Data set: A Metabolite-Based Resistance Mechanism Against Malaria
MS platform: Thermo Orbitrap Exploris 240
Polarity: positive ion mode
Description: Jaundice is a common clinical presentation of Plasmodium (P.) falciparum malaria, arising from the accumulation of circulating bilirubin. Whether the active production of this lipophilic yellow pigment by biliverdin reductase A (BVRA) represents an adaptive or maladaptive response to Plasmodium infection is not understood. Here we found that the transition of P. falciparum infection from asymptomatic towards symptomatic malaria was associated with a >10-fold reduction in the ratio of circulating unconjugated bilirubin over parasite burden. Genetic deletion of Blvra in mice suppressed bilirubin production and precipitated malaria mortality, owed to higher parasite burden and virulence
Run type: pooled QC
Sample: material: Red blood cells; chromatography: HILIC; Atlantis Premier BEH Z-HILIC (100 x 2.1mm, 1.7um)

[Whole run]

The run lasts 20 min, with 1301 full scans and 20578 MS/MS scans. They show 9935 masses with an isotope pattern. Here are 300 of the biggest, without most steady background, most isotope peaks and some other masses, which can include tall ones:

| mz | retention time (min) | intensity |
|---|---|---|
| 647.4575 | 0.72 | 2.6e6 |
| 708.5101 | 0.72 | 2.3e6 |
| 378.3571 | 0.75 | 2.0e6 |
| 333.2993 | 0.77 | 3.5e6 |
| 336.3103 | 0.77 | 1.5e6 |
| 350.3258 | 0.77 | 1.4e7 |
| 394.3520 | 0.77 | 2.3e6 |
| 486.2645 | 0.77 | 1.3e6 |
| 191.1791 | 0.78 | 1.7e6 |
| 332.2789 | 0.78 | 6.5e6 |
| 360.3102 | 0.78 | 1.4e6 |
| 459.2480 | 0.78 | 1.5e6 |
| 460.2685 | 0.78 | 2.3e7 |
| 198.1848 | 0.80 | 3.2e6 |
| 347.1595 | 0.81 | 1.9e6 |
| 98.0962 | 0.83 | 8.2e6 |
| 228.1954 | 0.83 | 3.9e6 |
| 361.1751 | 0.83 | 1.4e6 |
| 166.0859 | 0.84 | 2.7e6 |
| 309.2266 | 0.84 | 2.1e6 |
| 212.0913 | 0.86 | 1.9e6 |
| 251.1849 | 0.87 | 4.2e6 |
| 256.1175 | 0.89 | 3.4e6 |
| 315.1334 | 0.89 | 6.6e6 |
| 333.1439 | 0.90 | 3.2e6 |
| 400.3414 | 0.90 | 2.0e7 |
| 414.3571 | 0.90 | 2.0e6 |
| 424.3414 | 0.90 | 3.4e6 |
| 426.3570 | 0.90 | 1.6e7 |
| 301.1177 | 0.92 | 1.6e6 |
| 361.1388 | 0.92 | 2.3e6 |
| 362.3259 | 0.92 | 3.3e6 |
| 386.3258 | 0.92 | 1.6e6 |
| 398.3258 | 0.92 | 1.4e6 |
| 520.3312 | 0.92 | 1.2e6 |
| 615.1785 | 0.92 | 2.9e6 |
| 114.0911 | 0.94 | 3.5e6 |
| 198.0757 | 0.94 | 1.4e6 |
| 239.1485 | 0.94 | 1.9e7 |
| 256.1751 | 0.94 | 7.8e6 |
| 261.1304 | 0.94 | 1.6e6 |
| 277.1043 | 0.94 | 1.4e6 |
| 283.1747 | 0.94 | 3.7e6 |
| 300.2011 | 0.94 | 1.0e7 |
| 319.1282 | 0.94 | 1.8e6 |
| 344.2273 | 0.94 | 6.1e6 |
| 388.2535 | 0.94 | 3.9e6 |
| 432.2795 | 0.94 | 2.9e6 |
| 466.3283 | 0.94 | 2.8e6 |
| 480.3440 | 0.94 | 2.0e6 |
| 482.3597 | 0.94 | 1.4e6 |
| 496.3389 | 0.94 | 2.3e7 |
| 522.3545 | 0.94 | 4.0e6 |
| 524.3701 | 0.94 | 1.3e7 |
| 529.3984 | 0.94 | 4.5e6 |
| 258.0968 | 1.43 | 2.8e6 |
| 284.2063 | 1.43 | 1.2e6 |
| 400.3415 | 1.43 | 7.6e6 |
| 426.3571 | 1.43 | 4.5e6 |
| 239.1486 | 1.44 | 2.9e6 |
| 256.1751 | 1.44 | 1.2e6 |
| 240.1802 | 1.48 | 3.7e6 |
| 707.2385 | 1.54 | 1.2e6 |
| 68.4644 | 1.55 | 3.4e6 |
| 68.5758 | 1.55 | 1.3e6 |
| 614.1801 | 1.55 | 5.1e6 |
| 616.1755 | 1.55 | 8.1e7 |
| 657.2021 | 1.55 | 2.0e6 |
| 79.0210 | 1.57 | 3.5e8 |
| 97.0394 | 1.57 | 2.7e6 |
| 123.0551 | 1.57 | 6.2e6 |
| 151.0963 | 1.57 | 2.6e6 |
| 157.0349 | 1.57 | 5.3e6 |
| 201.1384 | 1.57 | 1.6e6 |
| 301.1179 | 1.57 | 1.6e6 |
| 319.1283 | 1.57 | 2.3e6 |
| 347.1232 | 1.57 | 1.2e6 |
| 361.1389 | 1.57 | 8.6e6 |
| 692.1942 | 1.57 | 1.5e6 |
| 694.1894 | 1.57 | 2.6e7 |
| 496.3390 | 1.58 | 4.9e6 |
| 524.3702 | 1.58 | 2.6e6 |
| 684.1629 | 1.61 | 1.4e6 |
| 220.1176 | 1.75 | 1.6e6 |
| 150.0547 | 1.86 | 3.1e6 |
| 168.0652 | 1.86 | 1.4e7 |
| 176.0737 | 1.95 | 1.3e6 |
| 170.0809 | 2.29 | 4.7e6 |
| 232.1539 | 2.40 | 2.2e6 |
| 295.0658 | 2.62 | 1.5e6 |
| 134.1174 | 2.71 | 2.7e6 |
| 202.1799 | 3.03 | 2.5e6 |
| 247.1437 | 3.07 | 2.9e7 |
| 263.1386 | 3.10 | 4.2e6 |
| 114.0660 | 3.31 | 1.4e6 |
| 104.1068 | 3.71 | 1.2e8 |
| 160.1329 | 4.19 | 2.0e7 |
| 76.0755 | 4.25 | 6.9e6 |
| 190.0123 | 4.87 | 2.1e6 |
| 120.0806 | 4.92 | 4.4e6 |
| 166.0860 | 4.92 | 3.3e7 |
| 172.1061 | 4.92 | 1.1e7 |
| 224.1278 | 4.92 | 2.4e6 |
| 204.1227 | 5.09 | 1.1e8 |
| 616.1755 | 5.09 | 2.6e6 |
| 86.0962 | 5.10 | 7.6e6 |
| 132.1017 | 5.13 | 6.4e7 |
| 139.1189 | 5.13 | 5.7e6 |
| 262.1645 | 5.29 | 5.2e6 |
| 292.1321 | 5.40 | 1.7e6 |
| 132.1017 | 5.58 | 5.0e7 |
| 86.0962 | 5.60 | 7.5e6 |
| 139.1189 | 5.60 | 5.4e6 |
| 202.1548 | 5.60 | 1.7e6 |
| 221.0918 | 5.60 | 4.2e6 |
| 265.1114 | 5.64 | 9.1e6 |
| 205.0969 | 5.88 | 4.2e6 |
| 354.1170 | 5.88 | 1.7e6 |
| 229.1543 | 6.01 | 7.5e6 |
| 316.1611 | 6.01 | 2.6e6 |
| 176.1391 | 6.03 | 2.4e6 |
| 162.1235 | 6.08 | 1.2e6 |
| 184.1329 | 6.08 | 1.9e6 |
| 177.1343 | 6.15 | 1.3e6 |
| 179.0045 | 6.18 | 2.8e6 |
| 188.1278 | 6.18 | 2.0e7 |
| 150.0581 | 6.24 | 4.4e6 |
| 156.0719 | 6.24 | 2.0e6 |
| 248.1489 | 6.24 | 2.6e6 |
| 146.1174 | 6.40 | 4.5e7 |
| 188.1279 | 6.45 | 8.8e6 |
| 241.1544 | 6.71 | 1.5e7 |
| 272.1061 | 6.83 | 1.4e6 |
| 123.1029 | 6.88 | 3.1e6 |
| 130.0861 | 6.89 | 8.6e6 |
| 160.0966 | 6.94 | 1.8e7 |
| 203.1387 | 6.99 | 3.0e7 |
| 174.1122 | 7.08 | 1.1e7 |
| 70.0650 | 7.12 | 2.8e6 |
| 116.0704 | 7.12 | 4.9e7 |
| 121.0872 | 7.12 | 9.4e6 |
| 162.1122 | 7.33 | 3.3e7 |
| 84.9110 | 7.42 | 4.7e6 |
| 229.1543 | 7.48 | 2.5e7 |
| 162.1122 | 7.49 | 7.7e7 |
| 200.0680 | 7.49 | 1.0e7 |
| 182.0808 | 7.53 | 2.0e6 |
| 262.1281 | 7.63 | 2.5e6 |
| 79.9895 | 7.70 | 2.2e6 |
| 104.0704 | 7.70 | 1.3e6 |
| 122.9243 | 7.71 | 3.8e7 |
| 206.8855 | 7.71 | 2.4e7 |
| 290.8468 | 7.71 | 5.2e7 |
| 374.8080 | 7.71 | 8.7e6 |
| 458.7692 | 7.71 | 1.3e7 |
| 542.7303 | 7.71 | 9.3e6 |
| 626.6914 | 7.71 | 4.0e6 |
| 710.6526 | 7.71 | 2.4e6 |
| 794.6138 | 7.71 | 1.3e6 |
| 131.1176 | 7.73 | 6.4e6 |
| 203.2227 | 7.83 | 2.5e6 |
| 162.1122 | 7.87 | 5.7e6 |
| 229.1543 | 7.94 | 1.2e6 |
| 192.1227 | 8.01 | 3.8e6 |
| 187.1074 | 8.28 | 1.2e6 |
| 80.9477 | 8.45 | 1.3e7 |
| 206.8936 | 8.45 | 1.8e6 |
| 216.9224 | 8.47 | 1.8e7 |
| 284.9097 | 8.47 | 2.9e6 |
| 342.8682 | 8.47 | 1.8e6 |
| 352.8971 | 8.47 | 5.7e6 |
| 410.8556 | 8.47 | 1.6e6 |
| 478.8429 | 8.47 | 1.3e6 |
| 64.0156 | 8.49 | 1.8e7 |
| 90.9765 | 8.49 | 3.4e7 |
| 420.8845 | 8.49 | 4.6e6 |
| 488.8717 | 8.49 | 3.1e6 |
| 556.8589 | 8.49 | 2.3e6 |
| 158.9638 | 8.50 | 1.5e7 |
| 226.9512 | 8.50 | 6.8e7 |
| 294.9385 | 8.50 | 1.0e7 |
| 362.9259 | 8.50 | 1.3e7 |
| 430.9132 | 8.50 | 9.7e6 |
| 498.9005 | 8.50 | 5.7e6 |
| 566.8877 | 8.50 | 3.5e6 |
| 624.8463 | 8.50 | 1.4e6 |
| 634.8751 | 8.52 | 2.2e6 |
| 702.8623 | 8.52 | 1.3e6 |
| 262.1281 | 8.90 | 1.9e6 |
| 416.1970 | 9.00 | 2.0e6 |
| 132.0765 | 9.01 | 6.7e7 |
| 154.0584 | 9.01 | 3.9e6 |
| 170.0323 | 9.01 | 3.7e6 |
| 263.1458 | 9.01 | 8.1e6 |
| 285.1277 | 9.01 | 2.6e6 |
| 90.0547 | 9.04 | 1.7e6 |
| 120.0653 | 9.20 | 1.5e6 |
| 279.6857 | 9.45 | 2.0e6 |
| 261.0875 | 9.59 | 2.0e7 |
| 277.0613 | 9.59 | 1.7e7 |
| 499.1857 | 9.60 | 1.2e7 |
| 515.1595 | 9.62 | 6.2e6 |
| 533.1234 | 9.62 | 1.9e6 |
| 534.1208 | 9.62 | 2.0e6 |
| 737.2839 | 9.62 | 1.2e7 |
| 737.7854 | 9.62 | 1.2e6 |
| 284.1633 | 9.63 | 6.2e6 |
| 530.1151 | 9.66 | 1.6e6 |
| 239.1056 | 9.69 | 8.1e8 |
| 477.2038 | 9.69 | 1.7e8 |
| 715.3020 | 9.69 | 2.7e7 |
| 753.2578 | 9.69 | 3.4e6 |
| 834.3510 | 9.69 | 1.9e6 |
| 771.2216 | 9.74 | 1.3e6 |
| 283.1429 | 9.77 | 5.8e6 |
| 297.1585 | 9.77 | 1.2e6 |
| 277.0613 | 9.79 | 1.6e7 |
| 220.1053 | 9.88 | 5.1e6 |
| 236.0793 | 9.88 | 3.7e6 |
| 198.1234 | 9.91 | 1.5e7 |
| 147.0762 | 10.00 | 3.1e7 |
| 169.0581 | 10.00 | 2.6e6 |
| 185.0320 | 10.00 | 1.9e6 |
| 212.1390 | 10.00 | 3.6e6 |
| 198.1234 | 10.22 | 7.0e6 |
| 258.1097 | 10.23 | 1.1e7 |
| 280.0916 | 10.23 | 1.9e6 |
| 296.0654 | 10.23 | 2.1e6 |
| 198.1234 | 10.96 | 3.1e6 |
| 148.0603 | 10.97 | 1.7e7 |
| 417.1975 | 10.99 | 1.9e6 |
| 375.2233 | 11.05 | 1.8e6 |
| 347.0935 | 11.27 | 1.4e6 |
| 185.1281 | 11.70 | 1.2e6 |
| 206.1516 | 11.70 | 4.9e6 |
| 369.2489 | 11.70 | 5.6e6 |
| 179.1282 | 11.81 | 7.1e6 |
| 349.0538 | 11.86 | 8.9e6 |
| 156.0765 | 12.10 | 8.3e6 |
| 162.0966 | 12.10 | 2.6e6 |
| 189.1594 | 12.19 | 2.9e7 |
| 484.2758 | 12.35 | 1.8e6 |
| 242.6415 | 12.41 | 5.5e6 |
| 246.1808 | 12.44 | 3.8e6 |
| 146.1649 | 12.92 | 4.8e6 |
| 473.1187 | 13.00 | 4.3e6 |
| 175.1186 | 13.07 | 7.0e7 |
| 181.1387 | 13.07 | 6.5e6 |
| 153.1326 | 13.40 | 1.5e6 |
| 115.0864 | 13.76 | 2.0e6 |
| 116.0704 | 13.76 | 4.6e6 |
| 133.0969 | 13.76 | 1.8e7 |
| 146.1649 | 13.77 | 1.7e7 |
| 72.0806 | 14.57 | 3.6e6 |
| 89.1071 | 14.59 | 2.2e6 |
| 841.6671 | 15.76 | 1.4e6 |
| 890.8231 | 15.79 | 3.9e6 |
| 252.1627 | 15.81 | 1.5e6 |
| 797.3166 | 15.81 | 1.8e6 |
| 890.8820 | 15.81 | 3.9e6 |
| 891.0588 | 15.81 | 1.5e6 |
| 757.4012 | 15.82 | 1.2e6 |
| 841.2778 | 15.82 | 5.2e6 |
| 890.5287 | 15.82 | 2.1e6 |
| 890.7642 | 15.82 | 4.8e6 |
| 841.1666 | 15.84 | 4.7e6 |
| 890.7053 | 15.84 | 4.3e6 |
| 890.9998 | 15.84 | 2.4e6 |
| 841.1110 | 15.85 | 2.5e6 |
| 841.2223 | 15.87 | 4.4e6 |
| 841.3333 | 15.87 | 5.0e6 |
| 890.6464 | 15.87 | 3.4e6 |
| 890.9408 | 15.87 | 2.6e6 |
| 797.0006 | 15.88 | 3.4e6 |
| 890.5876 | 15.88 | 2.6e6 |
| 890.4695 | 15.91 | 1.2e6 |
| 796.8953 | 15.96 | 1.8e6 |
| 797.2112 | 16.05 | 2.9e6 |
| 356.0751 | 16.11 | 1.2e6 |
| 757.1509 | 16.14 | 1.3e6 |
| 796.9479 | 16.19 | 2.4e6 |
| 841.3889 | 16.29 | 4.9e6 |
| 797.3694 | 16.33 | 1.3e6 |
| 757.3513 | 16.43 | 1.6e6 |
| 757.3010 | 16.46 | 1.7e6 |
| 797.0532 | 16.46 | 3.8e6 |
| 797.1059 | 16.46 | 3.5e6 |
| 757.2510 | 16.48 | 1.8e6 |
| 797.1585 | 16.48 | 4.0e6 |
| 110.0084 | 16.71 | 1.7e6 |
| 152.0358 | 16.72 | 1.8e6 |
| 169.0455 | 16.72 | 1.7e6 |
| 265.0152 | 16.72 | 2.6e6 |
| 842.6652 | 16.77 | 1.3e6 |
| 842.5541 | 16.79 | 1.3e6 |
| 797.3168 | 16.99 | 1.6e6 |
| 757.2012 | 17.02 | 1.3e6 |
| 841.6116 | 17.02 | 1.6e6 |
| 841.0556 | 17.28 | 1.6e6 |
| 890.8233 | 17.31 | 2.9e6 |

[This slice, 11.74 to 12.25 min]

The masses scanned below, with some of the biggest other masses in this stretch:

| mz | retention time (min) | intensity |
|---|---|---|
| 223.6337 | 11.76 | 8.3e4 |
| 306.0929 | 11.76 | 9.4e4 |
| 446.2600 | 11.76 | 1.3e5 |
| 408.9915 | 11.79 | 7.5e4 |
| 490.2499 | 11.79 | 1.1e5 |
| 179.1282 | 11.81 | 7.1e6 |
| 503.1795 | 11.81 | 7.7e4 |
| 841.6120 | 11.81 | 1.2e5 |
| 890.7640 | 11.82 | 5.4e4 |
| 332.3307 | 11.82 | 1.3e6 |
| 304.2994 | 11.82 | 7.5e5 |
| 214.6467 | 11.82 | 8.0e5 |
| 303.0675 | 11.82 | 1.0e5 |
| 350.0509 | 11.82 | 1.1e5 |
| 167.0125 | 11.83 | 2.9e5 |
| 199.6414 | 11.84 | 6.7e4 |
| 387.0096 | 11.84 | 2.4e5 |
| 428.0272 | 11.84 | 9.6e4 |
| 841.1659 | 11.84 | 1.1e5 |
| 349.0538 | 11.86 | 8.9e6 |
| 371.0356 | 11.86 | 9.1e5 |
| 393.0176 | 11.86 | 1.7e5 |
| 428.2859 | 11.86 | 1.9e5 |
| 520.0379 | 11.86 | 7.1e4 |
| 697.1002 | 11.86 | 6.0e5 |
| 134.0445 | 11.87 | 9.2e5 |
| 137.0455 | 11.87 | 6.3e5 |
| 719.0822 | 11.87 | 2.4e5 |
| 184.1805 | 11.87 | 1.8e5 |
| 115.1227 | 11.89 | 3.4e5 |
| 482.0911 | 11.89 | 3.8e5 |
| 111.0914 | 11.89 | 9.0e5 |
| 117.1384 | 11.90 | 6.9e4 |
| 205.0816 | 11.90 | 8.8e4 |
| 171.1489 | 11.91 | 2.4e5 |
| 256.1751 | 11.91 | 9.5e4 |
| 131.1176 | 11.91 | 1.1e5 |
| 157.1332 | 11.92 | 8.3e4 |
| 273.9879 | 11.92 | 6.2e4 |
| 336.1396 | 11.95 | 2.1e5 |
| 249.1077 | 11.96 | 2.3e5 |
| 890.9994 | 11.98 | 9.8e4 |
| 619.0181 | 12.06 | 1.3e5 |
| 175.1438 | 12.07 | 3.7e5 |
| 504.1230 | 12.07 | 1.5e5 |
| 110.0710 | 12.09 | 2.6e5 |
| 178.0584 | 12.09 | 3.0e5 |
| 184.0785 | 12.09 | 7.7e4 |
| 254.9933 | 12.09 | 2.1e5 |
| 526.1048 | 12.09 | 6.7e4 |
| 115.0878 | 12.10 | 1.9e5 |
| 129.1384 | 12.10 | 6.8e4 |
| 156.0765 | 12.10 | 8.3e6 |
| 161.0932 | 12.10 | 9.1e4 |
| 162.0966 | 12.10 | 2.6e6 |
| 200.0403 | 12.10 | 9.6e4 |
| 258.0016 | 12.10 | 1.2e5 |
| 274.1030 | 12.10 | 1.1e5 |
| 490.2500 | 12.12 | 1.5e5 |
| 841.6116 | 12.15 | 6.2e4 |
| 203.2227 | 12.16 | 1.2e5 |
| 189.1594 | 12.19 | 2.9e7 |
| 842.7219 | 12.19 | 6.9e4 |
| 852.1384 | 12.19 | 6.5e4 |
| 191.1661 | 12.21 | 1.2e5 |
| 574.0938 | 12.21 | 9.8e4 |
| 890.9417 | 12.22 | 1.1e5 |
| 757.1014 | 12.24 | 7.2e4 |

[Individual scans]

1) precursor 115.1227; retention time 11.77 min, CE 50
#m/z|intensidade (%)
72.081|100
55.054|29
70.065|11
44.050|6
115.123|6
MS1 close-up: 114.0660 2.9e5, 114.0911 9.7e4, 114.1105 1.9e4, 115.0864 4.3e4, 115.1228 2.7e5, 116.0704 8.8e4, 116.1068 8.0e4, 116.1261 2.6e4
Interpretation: Likely formula C6H14N2 ([M+H]+, ion C6H15N2+). Estimated probability 0.74.
Possible structures for C6H14N2 [M+H]+ (probability):
- 2,4,5-trimethylimidazolidine, CC1NC(C)C(C)N1, p=5%
- 2-methyl-1,3-diazepane, CC1NCCCCN1, p=4%
- N'-ethenylbutane-1,4-diamine, C=CNCCCCN, p=4%
- 2-(aziridin-1-yl)-2-methylpropan-1-amine, CC(C)(CN)N1CC1, p=3%
- other, p=84%
Annotated peaks:
- 115.123 precursor
- 72.081 C4H10N+
- 70.065 C4H8N+
- 55.054 C4H7+
- 44.050 C2H6N+

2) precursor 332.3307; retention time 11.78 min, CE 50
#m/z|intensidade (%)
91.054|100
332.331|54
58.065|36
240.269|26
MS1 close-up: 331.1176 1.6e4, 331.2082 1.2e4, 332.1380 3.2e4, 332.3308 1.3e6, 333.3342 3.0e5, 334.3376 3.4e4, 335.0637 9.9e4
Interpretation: The ion is C23H42N+. Estimated probability 1.00.
Annotated peaks:
- 332.331 precursor
- 240.269 C16H34N+
- 91.054 C7H7+
- 58.065 C3H8N+

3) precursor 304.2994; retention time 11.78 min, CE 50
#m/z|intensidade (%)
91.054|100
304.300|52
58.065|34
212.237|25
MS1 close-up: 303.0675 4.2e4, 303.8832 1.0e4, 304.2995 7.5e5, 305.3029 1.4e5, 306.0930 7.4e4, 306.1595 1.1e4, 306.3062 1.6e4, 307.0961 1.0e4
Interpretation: The ion is C21H38N+. Estimated probability 1.00.
Annotated peaks:
- 304.300 precursor
- 212.237 C14H30N+
- 91.054 C7H7+
- 58.065 C3H8N+

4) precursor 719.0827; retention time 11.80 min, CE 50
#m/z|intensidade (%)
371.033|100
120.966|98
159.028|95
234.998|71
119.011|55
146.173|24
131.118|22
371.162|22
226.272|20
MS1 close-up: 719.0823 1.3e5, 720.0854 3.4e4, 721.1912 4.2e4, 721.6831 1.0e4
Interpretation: The ion is C20H26N8NaO16P2+. Estimated probability 0.98.
Annotated peaks:
- 131.118 C6H15N2O+

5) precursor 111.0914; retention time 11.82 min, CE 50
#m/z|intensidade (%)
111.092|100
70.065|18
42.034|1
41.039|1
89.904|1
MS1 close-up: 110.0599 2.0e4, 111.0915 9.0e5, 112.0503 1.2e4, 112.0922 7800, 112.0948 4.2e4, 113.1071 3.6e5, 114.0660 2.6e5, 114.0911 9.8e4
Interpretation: The ion is C6H11N2+. Estimated probability 0.99.
Annotated peaks:
- 111.092 precursor
- 70.065 C4H8N+
- 42.034 C2H4N+
- 41.039 C3H5+

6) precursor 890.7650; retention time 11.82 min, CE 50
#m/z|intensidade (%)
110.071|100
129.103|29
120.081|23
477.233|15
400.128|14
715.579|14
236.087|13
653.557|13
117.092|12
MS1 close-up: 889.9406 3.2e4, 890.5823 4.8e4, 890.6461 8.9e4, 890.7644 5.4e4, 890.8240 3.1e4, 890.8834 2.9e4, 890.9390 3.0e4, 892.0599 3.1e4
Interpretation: Small ions: 129.103 C6H13N2O+, 120.081 C8H10N+, 110.071 C5H8N3+. The spectrum may be mixed.

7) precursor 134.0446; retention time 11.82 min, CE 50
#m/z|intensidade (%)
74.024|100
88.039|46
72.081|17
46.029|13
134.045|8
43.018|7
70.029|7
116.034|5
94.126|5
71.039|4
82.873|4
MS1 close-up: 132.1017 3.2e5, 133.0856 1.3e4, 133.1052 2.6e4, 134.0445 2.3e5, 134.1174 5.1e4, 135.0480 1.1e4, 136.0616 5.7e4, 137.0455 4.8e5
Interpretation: C4H7NO4, seen as [M+H]+. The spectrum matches Aspartic acid, NC(CC(=O)O)C(=O)O (MSI level 2).
Annotated peaks:
- 134.045 precursor
- 116.034 C4H6NO3+
- 88.039 C3H6NO2+
- 74.024 C2H4NO2+
- 70.029 C3H4NO+
- 46.029 CH4NO+
- 43.018 C2H3O+

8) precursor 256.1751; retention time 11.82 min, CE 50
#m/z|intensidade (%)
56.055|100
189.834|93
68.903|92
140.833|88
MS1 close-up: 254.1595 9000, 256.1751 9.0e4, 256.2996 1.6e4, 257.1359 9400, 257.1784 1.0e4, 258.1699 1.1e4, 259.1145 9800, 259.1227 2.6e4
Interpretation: The ion is C10H26NO6+. Another ion of the same compound would help confirm this. Some main peaks are unassigned, so the spectrum may be mixed.

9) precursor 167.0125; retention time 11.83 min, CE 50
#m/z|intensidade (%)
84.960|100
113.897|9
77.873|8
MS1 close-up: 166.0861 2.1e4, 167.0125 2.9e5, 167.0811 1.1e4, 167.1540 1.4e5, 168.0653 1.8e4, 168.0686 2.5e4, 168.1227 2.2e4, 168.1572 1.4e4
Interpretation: Likely calcium adduct ion: CaC5H7N2O2+. A better scan would help confirm this. Estimated probability 0.87.

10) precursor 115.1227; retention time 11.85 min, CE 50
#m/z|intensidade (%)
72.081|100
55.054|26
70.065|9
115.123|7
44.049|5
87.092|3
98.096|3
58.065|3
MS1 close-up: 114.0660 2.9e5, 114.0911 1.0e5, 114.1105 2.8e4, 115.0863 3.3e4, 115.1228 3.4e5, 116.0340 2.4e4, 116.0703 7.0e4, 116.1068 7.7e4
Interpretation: Likely formula C6H14N2 ([M+H]+, ion C6H15N2+). Estimated probability 0.74.
Possible structures for C6H14N2 [M+H]+ (probability):
- 2,4,5-trimethylimidazolidine, CC1NC(C)C(C)N1, p=5%
- 2-methyl-1,3-diazepane, CC1NCCCCN1, p=4%
- N'-ethenylbutane-1,4-diamine, C=CNCCCCN, p=4%
- 2-(aziridin-1-yl)-2-methylpropan-1-amine, CC(C)(CN)N1CC1, p=3%
- other, p=84%
Annotated peaks:
- 115.123 precursor
- 72.081 C4H10N+
- 70.065 C4H8N+
- 55.054 C4H7+
- 44.049 C2H6N+

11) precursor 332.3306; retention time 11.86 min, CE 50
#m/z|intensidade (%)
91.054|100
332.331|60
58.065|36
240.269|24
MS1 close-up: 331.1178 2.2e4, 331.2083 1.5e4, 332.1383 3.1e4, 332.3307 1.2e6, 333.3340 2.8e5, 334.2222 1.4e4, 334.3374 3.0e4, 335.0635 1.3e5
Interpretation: [M]+ of C23H42N: Benzyl-dimethyl-tetradecylammonium, CCCCCCCCCCCCCC[N+](C)(C)Cc1ccccc1, or an isomer much like it. Estimated probability 0.97.
Annotated peaks:
- 332.331 precursor
- 240.269 C16H34N+
- 91.054 C7H7+
- 58.065 C3H8N+

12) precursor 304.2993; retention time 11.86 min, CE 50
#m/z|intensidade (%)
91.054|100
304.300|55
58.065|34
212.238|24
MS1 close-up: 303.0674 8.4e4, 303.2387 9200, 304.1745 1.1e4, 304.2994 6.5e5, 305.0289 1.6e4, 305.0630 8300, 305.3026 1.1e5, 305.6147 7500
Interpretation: The ion is C21H38N+. Estimated probability 1.00.
Annotated peaks:
- 304.300 precursor
- 212.238 C14H30N+
- 91.054 C7H7+
- 58.065 C3H8N+

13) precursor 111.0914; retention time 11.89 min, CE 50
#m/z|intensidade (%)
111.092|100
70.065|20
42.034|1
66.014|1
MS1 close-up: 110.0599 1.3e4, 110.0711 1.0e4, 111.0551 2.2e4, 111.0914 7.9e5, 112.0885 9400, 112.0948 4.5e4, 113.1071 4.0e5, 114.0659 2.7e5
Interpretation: The ion is C6H11N2+. Estimated probability 0.99.
Annotated peaks:
- 111.092 precursor
- 70.065 C4H8N+
- 42.034 C2H4N+

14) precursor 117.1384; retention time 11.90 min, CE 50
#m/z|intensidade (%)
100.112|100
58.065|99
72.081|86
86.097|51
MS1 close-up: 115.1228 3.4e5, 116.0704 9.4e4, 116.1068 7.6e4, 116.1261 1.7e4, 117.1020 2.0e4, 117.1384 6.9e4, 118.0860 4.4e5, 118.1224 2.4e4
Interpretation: Likely formula C6H16N2 ([M+H]+, ion C6H17N2+). Estimated probability 0.73. Likely class: Organonitrogen compounds.
Annotated peaks:
- 100.112 C6H14N+
- 86.097 C5H12N+
- 72.081 C4H10N+
- 58.065 C3H8N+

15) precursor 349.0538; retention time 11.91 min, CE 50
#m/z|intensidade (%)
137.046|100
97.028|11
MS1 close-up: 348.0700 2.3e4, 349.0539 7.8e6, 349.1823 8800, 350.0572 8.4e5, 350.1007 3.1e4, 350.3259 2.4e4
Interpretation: Inosine-5'-monophosphate, C10H13N4O8P, [M+H]+, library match (level 2). SMILES OC1C(COP(=O)(O)O)OC(n2cnc3c(O)ncnc32)C1O.
Annotated peaks:
- 137.046 C5H5N4O+ from *n1cnc2c(O)ncnc21
- 97.028 C5H5O2+

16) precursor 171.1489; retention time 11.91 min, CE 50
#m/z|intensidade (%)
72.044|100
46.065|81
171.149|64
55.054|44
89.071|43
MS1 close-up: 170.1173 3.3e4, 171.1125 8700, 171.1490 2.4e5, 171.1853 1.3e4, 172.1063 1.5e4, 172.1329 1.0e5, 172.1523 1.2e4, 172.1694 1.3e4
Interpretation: Likely formula C9H18N2O ([M+H]+, ion C9H19N2O+). Estimated probability 0.99. Likely class: Organic carbonic acids and derivatives.
Possible structures for C9H18N2O [M+H]+ (probability):
- 3-Cyclohexyl-1,1-dimethylurea, CN(C)C(=O)NC1CCCCC1, p=31%
- other, p=69%
Annotated peaks:
- 171.149 precursor
- 89.071 C3H9N2O+
- 72.044 C3H6NO+
- 55.054 C4H7+
- 46.065 C2H8N+

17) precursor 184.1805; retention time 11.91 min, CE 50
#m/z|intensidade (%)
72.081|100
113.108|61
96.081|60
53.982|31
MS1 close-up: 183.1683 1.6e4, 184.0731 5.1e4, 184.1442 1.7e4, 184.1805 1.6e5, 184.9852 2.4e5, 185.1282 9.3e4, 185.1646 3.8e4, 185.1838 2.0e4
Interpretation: Likely formula C10H21N3 ([M+H]+, ion C10H22N3+). Estimated probability 0.78.
Possible structures for C10H21N3 [M+H]+ (probability):
- N'-(3,4,5,6-tetrahydro-2H-azepin-7-yl)butane-1,4-diamine, NCCCCNC1=NCCCCC1, p=10%
- other, p=90%
Annotated peaks:
- 113.108 C6H13N2+
- 96.081 C6H10N+
- 72.081 C4H10N+

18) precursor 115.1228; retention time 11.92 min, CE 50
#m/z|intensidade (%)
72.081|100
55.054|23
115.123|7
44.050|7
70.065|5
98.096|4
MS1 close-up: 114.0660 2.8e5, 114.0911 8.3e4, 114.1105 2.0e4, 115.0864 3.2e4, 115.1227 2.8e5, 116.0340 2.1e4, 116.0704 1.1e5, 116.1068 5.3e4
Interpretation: Likely formula C6H14N2 ([M+H]+, ion C6H15N2+). Estimated probability 0.74.
Possible structures for C6H14N2 [M+H]+ (probability):
- 2,4,5-trimethylimidazolidine, CC1NC(C)C(C)N1, p=5%
- 2-methyl-1,3-diazepane, CC1NCCCCN1, p=4%
- N'-ethenylbutane-1,4-diamine, C=CNCCCCN, p=4%
- 2-(aziridin-1-yl)-2-methylpropan-1-amine, CC(C)(CN)N1CC1, p=3%
- other, p=84%
Annotated peaks:
- 115.123 precursor
- 98.096 C6H12N+
- 72.081 C4H10N+
- 70.065 C4H8N+
- 55.054 C4H7+
- 44.050 C2H6N+

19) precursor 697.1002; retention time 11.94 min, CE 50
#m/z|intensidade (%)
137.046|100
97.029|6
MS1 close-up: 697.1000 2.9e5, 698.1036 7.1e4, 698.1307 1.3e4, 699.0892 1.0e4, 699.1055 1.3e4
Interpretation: Comes out with scan 15, and together they fit one molecule, C10H13N4O8P, as [M+H]+ there and [2M+H]+ here. So this ion is probably C20H27N8O16P2+.
Annotated peaks:
- 137.046 C5H5N4O+
- 97.029 C5H5O2+

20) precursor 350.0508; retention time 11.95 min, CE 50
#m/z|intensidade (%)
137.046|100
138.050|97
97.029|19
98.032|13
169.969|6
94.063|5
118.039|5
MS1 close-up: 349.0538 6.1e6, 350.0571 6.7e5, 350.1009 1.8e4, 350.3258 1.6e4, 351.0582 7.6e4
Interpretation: Small ions: 137.046 C5H5N4O+, 97.029 C5H5O2+. The spectrum may be mixed.

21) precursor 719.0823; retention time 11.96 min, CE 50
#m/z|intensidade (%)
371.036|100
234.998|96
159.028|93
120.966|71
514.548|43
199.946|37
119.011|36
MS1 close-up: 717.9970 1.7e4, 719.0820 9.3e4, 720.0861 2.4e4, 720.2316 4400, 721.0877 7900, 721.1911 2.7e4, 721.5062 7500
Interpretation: Comes out with scan 15, and the two masses fit one molecule, C10H13N4O8P, as [M+H]+ there and [2M+Na]+ here. The ion is then C20H26N8NaO16P2+.

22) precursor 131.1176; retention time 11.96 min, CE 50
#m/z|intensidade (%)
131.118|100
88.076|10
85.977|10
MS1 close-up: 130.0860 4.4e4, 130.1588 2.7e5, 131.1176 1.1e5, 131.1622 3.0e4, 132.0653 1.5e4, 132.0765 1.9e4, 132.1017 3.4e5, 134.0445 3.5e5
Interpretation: Likely formula C6H14N2O ([M+H]+, ion C6H15N2O+). A better scan would help confirm this. Estimated probability 0.82.
Possible structures for C6H14N2O [M+H]+ (probability):
- 1-Piperazineethanol, OCCN1CCNCC1, p=23%
- other, p=77%
Annotated peaks:
- 131.118 precursor
- 88.076 C4H10NO+

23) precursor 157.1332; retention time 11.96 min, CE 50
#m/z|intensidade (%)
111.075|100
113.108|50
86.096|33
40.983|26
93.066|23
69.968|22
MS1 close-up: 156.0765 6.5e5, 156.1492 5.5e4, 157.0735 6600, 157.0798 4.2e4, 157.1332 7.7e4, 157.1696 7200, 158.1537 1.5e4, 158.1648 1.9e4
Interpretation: Ion formula probably C8H17N2O+. Some main peaks are unassigned, so the spectrum may be mixed.

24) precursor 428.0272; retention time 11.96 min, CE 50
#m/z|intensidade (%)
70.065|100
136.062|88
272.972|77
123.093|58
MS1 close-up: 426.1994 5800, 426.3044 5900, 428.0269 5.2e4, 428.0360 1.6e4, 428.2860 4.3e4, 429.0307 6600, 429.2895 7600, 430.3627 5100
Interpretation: Reads as inorganic or metal-containing ion. A better scan would help confirm this. Estimated probability 0.78. The spectrum may be mixed.

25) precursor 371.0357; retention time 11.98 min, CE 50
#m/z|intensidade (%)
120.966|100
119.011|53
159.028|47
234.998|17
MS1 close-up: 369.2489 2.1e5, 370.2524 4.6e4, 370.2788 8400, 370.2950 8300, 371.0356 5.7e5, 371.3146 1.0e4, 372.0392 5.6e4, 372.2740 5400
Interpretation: Elutes with scan 15, and the two masses fit one molecule, C10H13N4O8P, as [M+H]+ there and [M+Na]+ here. [M+Na]+ of C10H13N4O8P, probably Inosine-5'-monophosphate, O=c1nc[nH]c2c1ncn2C1OC(COP(=O)(O)O)C(O)C1O. Estimated probability 0.74.
Possible structures for C10H13N4O8P [M+Na]+ (probability):
- Inosine-5'-monophosphate, O=c1nc[nH]c2c1ncn2C1OC(COP(=O)(O)O)C(O)C1O, p=74%
- other, p=26%
Annotated peaks:
- 119.011 C5H4NaO2+

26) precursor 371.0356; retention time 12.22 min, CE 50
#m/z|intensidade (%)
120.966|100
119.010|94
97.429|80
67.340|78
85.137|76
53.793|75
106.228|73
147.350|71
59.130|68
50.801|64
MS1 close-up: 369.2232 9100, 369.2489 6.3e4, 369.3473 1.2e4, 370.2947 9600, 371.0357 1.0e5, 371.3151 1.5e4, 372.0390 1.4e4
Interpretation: This mass peaks at the same time as that of scan 15, and together they fit one molecule, C10H13N4O8P, as [M+H]+ there and [M+Na]+ here. The ion is then C10H13N4NaO8P+.

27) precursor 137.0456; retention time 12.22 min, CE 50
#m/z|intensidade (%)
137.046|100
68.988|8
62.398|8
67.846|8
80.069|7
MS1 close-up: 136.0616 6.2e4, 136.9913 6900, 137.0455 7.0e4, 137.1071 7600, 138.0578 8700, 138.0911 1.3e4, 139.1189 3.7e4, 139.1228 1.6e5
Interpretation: This mass peaks at the same time as that of scan 15, which has this ion among its fragments, so it may be a piece formed before the scan. Going by this scan only: Ion formula probably C5H5N4O+. A better scan would help confirm this.

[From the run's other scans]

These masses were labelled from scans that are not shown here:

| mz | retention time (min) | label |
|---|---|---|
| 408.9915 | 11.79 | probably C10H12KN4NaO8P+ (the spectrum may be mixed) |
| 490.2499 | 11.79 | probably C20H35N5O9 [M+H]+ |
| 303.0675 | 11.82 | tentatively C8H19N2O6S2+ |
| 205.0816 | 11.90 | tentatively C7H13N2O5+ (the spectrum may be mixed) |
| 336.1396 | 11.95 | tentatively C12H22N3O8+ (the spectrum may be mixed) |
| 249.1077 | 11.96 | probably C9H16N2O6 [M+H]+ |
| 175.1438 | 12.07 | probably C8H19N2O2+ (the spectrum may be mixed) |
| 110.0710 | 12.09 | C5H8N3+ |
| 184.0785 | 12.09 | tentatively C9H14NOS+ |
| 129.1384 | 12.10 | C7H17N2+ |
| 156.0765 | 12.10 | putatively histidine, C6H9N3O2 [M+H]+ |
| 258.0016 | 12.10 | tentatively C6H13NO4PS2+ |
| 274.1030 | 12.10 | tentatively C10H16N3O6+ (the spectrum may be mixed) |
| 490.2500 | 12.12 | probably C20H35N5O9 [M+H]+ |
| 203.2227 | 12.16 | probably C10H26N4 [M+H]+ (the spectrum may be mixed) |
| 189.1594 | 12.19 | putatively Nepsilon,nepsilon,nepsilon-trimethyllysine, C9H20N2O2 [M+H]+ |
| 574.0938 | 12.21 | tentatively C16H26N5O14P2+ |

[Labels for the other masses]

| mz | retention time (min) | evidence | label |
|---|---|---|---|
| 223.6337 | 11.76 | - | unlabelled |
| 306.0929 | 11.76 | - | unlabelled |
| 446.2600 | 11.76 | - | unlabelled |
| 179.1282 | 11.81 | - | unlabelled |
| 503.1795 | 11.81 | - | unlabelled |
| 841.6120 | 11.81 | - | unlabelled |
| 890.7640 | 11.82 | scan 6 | unlabelled |
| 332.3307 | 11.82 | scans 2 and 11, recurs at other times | Benzyl-dimethyl-tetradecylammonium or an isomer, C23H42N [M]+, usually a lab contaminant (perhaps background, or a peak's tail) |
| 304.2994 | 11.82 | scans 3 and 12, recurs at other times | C21H38N+ (perhaps background, or a peak's tail) |
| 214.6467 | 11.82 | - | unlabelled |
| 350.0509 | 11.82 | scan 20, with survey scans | probably an isotope peak of 349.0538 |
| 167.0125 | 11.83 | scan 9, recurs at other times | probably a calcium adduct ion (perhaps background, or a peak's tail) |
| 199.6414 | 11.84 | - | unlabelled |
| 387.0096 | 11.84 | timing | probably [M+K]+ of the molecule that gives 349.0538 (putatively Inosine-5'-monophosphate) |
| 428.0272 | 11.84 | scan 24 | probably an inorganic or metal-containing ion |
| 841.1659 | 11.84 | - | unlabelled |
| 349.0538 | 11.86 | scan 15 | putatively Inosine-5'-monophosphate, C10H13N4O8P [M+H]+ |
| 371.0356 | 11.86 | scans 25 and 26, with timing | probably [M+Na]+ of the molecule that gives 349.0538 (putatively Inosine-5'-monophosphate) |
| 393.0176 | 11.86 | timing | probably [M+2Na-H]+ of the molecule that gives 349.0538 (putatively Inosine-5'-monophosphate) |
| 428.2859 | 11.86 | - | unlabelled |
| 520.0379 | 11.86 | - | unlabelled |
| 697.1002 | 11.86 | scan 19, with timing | probably [2M+H]+ of the molecule that gives 349.0538 (putatively Inosine-5'-monophosphate) |
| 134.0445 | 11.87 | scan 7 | putatively Aspartic acid, C4H7NO4 [M+H]+ |
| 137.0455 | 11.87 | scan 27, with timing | C5H5N4O+, probably an in-source fragment of the molecule that gives 349.0538 (putatively Inosine-5'-monophosphate) |
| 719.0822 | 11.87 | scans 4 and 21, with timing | probably [2M+Na]+ of the molecule that gives 349.0538 (putatively Inosine-5'-monophosphate) |
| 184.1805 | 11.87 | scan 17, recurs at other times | probably C10H21N3 [M+H]+ (perhaps background, or a peak's tail) |
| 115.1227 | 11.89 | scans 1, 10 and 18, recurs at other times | probably C6H14N2 [M+H]+ (perhaps background, or a peak's tail) |
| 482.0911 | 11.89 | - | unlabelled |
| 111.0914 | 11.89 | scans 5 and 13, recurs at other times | C6H11N2+ (perhaps background, or a peak's tail) |
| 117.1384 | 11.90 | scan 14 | probably C6H16N2 [M+H]+ |
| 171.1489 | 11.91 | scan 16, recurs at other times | probably C9H18N2O [M+H]+ (perhaps background, or a peak's tail) |
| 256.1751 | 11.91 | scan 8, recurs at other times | probably C10H26NO6+ (the spectrum may be mixed) (perhaps background, or a peak's tail) |
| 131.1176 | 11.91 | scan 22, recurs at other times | probably C6H14N2O [M+H]+ (perhaps background, or a peak's tail) |
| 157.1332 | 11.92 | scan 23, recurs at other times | tentatively C8H17N2O+ (the spectrum may be mixed) (perhaps background, or a peak's tail) |
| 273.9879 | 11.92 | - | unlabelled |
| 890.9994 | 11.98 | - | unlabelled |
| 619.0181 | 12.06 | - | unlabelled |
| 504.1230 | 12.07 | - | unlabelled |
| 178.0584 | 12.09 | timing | probably [M+Na]+ of the molecule that gives 156.0765 (putatively histidine) |
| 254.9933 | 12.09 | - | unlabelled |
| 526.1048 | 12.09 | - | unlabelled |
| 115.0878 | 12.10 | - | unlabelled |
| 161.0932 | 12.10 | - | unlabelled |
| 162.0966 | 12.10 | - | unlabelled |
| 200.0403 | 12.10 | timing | probably [M+2Na-H]+ of the molecule that gives 156.0765 (putatively histidine) |
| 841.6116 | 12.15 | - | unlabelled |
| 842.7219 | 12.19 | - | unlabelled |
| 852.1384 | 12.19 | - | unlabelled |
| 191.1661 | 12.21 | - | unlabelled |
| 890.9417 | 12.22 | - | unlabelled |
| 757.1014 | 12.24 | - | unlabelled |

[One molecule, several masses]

- At 11.86 min, 7 masses probably come from one molecule, putatively Inosine-5'-monophosphate (C10H13N4O8P): 349.0538 [M+H]+, 371.0356 [M+Na]+, 387.0096 [M+K]+, 393.0176 [M+2Na-H]+, 697.1002 [2M+H]+, 719.0822 [2M+Na]+ and 137.0455 fragment.
- At 12.10 min, 3 masses probably come from one molecule, putatively histidine (C6H9N3O2): 156.0765 [M+H]+, 178.0584 [M+Na]+ and 200.0403 [M+2Na-H]+.